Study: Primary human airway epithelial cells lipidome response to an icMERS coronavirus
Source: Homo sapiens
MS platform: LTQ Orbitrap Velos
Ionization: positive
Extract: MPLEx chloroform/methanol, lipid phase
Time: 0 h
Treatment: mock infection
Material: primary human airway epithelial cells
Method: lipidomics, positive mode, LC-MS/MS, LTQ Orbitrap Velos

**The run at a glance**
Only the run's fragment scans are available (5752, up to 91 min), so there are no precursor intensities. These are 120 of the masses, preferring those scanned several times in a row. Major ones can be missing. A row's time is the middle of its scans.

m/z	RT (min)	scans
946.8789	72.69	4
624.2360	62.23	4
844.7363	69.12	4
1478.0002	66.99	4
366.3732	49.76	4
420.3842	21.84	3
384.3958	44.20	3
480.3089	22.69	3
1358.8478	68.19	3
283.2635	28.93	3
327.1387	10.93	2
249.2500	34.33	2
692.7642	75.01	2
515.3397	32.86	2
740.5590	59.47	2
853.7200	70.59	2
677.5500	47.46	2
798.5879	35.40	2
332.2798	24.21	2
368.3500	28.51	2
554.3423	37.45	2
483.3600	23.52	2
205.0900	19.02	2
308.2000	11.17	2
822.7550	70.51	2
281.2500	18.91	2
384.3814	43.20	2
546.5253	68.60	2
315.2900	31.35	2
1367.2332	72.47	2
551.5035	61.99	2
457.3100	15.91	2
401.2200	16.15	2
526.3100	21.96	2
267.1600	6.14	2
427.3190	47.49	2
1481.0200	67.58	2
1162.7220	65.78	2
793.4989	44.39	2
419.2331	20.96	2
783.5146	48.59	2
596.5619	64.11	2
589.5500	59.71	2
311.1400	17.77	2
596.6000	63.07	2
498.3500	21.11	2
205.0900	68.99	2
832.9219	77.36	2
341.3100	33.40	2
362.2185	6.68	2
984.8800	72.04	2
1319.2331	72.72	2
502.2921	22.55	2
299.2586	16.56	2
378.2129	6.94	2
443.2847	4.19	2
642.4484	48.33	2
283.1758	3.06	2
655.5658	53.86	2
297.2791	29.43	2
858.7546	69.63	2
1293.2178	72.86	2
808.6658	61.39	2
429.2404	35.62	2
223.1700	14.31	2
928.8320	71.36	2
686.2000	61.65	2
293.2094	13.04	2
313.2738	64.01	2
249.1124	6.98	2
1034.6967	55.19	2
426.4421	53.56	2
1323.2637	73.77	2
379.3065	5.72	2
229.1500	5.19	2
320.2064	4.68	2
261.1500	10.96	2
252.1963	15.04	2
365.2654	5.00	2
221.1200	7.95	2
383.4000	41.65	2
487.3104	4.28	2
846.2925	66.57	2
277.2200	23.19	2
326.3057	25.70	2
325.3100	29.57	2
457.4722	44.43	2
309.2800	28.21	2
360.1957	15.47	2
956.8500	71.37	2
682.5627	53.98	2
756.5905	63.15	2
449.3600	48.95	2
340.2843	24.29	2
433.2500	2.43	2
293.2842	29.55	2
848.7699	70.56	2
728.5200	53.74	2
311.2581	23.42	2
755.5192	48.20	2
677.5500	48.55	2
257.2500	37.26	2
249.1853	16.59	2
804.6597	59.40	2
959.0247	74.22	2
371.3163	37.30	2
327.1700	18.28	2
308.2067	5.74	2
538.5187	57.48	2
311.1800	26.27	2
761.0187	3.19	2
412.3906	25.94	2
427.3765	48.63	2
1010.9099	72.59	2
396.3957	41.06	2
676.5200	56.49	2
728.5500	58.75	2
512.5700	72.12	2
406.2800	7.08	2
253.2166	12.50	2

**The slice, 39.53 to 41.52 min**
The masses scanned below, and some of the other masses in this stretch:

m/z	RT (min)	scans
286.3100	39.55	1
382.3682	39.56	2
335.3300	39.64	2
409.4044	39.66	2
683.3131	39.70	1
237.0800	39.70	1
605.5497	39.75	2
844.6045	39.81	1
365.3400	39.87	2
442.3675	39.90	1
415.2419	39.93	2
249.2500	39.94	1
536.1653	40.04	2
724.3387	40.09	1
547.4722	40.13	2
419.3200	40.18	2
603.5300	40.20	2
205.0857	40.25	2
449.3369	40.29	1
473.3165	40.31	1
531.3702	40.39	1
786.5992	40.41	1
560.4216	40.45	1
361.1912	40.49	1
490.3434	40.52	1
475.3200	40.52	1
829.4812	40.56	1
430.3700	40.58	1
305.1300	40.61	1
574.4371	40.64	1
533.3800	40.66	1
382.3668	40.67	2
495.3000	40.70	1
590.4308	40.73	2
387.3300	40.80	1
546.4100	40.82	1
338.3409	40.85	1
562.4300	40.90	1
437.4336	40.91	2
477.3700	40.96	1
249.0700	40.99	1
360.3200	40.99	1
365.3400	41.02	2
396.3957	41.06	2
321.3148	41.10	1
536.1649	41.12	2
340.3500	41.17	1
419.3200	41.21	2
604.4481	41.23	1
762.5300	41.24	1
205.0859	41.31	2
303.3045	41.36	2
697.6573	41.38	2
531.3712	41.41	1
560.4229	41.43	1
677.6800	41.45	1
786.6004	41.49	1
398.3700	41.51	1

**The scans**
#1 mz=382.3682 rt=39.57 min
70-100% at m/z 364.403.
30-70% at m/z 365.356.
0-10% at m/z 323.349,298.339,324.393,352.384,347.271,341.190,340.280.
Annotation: Composition C24H48NO2+; not identified further. A better scan would help confirm this. Much of the strong signal is not assigned to this ion.

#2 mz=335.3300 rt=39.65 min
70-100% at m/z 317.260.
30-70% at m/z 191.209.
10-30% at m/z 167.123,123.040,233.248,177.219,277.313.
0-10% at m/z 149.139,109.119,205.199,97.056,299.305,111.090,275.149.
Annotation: Composition C23H43O+; not identified further. A better scan would help confirm this. Much of the strong signal is not assigned to this ion.

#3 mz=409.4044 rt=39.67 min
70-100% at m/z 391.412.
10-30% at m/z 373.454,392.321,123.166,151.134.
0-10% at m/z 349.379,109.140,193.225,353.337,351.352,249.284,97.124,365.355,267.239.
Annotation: Composition C27H53O2+; not identified further. A better scan would help confirm this. Much of the strong signal is not assigned to this ion.

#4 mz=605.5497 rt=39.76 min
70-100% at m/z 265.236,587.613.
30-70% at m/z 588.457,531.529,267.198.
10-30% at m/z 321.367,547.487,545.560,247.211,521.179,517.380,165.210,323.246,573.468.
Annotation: Composition C39H73O4+; not identified further. A better scan would help confirm this.

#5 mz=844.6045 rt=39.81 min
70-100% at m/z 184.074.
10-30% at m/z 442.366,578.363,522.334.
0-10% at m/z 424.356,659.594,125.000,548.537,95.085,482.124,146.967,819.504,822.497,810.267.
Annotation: Best ion formula, uncertain: C46H87NO10P+. A better scan would help confirm this. (p = 0.77).
Peak assignments: 95.085 C7H11+; 125.000 C2H6O4P+; 184.074 C5H15NO4P+

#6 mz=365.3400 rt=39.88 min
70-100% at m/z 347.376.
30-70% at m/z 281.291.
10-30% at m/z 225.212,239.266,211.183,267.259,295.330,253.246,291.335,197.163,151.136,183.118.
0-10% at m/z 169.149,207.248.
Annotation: Composition C24H45O2+; not identified further. A better scan would help confirm this. Much of the strong signal is not assigned to this ion.

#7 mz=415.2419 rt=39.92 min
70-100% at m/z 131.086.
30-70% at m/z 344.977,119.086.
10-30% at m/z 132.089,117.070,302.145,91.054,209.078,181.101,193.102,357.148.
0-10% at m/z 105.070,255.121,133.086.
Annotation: Low-mass fragments fit 131.086 C10H11+, 119.086 C9H11+, 117.070 C9H9+, 105.070 C8H9+, 91.054 C7H7+.

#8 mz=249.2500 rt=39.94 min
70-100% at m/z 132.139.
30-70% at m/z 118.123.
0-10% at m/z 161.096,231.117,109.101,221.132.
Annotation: Unknown.

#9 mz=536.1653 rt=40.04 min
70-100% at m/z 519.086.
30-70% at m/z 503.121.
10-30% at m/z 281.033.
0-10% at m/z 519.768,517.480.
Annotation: Likely siloxane background ion. A better scan would help confirm this. (p = 0.93)

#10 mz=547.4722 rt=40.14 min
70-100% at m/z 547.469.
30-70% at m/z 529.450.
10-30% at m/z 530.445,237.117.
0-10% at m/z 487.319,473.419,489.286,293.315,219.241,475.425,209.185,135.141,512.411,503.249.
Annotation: Composition C35H63O4+; not identified further. A better scan would help confirm this.

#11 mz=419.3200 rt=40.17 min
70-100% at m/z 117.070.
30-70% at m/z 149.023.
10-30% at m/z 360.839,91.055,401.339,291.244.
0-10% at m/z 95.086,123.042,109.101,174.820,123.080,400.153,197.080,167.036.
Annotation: Low-mass fragments fit 117.070 C9H9+, 109.101 C8H13+, 95.086 C7H11+, 91.055 C7H7+.

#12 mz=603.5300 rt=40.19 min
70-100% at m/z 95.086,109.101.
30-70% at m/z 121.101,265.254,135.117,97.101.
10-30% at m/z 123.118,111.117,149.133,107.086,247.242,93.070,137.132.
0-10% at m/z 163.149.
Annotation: Ranked ion formulas (unconfirmed): C34H71N2O6+ 0.59. Top candidate: [M+NH4]+ of C34H67NO6. If C34H71N2O6+: fragment formulas: 265.254 C18H33O+, 247.242 C18H31+, 163.149 C12H19+, 149.133 C11H17+, 137.132 C10H17+, 135.117 C10H15+, 123.118 C9H15+, 121.101 C9H13+, 111.117 C8H15+, 109.101 C8H13+, 107.086 C8H11+, 97.101 C7H13+, 95.086 C7H11+, 93.070 C7H9+.

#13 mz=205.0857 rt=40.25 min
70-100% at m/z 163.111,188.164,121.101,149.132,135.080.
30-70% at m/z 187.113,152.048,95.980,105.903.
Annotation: Best ion formula, uncertain: C12H13O3+. A better scan would help confirm this.

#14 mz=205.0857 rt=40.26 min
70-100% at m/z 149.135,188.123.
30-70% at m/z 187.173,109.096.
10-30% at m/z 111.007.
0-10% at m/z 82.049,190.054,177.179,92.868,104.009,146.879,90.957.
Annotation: Best ion formula, uncertain: C12H13O3+. A better scan would help confirm this. Much of the strong signal is not assigned to this ion.

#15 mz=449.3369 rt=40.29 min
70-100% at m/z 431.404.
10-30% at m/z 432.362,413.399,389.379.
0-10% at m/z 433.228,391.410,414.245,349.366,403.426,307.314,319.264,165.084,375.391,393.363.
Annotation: Best ion formula, uncertain: C26H45N2O4+. A better scan would help confirm this. Much of the strong signal is not assigned to this ion.

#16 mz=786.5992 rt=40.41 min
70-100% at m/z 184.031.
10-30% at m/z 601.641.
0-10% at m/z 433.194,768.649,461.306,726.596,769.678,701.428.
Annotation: Best ion formula, uncertain: C44H85NO8P+. (p = 0.61). Likely class: Glycerophospholipids.
Peak assignments: 461.306 C24H46O6P+

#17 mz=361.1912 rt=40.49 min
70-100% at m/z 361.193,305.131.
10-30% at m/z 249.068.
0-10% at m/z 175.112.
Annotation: Ion C21H30O3P+, likely [M+H]+ of C21H29O3P; structure open. (p = 0.70). Likely class: Benzene and substituted derivatives.
Peak assignments: 249.068 C13H14O3P+; 305.131 C17H22O3P+ loss of C4H8; 361.193 C21H30O3P+ (precursor)
Ranked candidates for C21H29O3P [M+H]+: CC(C)(C)c1ccc(OP(C)(=O)Oc2ccc(C(C)(C)C)cc2)cc1 0.20; CC(C)(C)c1ccccc1OP(C)(=O)Oc1ccccc1C(C)(C)C (in silico) 0.04; something else 0.76

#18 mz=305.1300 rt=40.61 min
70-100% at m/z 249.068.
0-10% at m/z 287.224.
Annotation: Ranked ion formulas (unconfirmed): C18H22ClO2+ 0.18. Precursor loses C4H8 to 249.068.

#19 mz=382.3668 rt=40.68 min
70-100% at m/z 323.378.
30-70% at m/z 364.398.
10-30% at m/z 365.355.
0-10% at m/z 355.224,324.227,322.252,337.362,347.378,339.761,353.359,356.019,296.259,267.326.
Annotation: Composition C24H48NO2+; not identified further. A better scan would help confirm this. Much of the strong signal is not assigned to this ion.

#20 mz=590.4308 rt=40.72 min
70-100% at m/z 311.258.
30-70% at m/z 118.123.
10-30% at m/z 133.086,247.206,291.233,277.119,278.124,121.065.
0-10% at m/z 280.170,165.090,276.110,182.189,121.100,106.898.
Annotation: Low-mass fragments fit 121.065 C8H9O+, 118.123 C6H16NO+.

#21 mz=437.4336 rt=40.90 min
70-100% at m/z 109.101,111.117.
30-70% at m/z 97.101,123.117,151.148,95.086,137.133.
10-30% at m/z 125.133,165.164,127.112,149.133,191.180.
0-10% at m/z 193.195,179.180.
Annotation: Ion C29H57O2+, likely [M+H]+ of C29H56O2; structure open. (p = 0.86).
Peak assignments: 95.086 C7H11+; 97.101 C7H13+; 109.101 C8H13+; 111.117 C8H15+; 123.117 C9H15+; 125.133 C9H17+; 127.112 C8H15O+; 137.133 C10H17+; 149.133 C11H17+; 151.148 C11H19+; 165.164 C12H21+; 179.180 C13H23+; 191.180 C14H23+; 193.195 C14H25+

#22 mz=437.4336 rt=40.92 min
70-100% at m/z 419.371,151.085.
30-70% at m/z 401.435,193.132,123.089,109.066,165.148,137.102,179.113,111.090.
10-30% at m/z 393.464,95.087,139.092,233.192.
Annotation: Composition C29H57O2+; not identified further. A better scan would help confirm this. Much of the strong signal is not assigned to this ion.

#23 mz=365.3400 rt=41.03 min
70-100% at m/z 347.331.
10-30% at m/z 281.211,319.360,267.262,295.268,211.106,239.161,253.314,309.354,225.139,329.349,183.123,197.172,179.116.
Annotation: Composition C24H45O2+; not identified further. A better scan would help confirm this. Much of the strong signal is not assigned to this ion.

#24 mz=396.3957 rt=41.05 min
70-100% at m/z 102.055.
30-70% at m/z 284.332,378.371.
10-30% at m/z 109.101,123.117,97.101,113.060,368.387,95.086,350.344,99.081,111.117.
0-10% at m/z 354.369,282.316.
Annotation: Low-mass fragments fit 123.117 C9H15+, 113.060 C6H9O2+, 111.117 C8H15+, 109.101 C8H13+, 102.055 C4H8NO2+, 97.101 C7H13+, 95.086 C7H11+.

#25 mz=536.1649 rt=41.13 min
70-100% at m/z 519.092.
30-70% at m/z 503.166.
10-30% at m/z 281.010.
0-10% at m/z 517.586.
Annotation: Likely siloxane background ion. A better scan would help confirm this. (p = 0.93)

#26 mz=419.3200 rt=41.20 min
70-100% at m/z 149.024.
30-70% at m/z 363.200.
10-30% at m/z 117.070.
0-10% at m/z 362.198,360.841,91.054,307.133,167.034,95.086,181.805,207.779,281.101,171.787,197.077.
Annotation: Low-mass fragments fit 117.070 C9H9+, 91.054 C7H7+.

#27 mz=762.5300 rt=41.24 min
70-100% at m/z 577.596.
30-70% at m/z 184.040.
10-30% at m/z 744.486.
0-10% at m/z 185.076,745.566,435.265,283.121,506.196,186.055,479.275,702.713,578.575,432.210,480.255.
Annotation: Best ion formula, uncertain: C40H77NO10P+. This ion alone may not settle the call. (p = 0.65).
Peak assignments: 184.040 C11H6NO2+; 577.596 C39H77O2+

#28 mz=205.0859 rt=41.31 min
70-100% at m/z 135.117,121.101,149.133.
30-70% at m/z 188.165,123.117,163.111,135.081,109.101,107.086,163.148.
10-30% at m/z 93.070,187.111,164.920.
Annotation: Composition C12H13O3+; not identified further.

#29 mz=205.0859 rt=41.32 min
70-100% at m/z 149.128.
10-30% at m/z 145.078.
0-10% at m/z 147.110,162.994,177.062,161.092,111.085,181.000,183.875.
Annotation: Composition C12H13O3+; not identified further. A better scan would help confirm this. Much of the strong signal is not assigned to this ion.

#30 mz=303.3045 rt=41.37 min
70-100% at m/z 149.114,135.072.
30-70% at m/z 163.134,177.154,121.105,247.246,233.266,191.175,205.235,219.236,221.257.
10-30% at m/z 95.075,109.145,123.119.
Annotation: Composition C22H39+; not identified further. A better scan would help confirm this. Much of the strong signal is not assigned to this ion.

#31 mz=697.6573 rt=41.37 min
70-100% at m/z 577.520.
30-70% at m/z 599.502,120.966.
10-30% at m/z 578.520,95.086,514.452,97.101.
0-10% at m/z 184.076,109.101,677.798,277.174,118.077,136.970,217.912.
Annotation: Likely inorganic or metal-containing ion. (p = 0.80)

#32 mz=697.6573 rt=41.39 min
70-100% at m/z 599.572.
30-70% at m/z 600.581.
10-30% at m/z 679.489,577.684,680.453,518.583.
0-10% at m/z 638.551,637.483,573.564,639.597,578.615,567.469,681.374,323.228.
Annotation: Likely inorganic or metal-containing ion. A better scan would help confirm this. (p = 0.78)

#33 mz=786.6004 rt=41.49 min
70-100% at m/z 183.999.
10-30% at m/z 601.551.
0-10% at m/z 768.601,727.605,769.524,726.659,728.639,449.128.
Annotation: Best ion formula, uncertain: C44H85NO8P+. A better scan would help confirm this.

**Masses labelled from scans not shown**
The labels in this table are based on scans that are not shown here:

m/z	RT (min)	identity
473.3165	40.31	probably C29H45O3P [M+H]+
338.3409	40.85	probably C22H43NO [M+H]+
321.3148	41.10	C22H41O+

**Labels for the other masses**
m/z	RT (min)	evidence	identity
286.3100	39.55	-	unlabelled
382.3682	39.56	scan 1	probably C24H48NO2+ (the spectrum may be mixed)
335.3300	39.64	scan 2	probably C23H43O+ (the spectrum may be mixed)
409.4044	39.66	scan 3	probably C27H53O2+ (the spectrum may be mixed)
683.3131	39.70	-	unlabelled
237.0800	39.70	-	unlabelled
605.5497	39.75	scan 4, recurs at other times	probably C39H73O4+ (perhaps background, or a peak's tail)
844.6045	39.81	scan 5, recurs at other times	tentatively C46H87NO10P+ (perhaps background, or a peak's tail)
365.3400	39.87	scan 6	probably C24H45O2+ (the spectrum may be mixed)
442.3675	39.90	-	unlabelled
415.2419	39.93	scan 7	unlabelled
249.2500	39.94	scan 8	unlabelled
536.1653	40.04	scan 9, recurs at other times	probably a siloxane background ion (perhaps background, or a peak's tail)
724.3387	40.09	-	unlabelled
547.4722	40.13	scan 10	probably C35H63O4+
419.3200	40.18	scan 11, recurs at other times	unlabelled (perhaps background, or a peak's tail)
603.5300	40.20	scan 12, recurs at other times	unlabelled (perhaps background, or a peak's tail)
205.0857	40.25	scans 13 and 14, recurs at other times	tentatively C12H13O3+ (perhaps background, or a peak's tail)
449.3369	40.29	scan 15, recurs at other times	tentatively C26H45N2O4+ (the spectrum may be mixed) (perhaps background, or a peak's tail)
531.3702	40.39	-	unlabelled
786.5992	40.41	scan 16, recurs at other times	tentatively C44H85NO8P+ (perhaps background, or a peak's tail)
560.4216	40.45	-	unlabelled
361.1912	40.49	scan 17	probably C21H29O3P [M+H]+
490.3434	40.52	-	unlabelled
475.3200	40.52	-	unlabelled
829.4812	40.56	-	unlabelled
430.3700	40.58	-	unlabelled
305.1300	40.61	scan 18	unlabelled
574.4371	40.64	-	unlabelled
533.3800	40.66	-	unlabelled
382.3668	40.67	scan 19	probably C24H48NO2+ (the spectrum may be mixed)
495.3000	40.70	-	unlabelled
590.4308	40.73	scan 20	unlabelled
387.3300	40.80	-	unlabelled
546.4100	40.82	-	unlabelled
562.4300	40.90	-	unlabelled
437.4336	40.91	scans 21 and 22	probably C29H56O2 [M+H]+
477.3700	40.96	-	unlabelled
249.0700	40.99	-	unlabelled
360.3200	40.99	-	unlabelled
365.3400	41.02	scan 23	probably C24H45O2+ (the spectrum may be mixed)
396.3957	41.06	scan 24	unlabelled
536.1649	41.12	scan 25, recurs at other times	probably a siloxane background ion (perhaps background, or a peak's tail)
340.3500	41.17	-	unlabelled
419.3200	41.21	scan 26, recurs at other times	unlabelled (perhaps background, or a peak's tail)
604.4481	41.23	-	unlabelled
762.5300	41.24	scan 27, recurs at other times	tentatively C40H77NO10P+ (perhaps background, or a peak's tail)
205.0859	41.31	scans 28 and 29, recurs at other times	probably C12H13O3+ (perhaps background, or a peak's tail)
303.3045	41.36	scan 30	probably C22H39+ (the spectrum may be mixed)
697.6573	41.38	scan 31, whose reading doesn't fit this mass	unlabelled
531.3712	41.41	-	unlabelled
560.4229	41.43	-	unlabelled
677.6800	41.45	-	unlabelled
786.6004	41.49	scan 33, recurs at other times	tentatively C44H85NO8P+ (perhaps background, or a peak's tail)
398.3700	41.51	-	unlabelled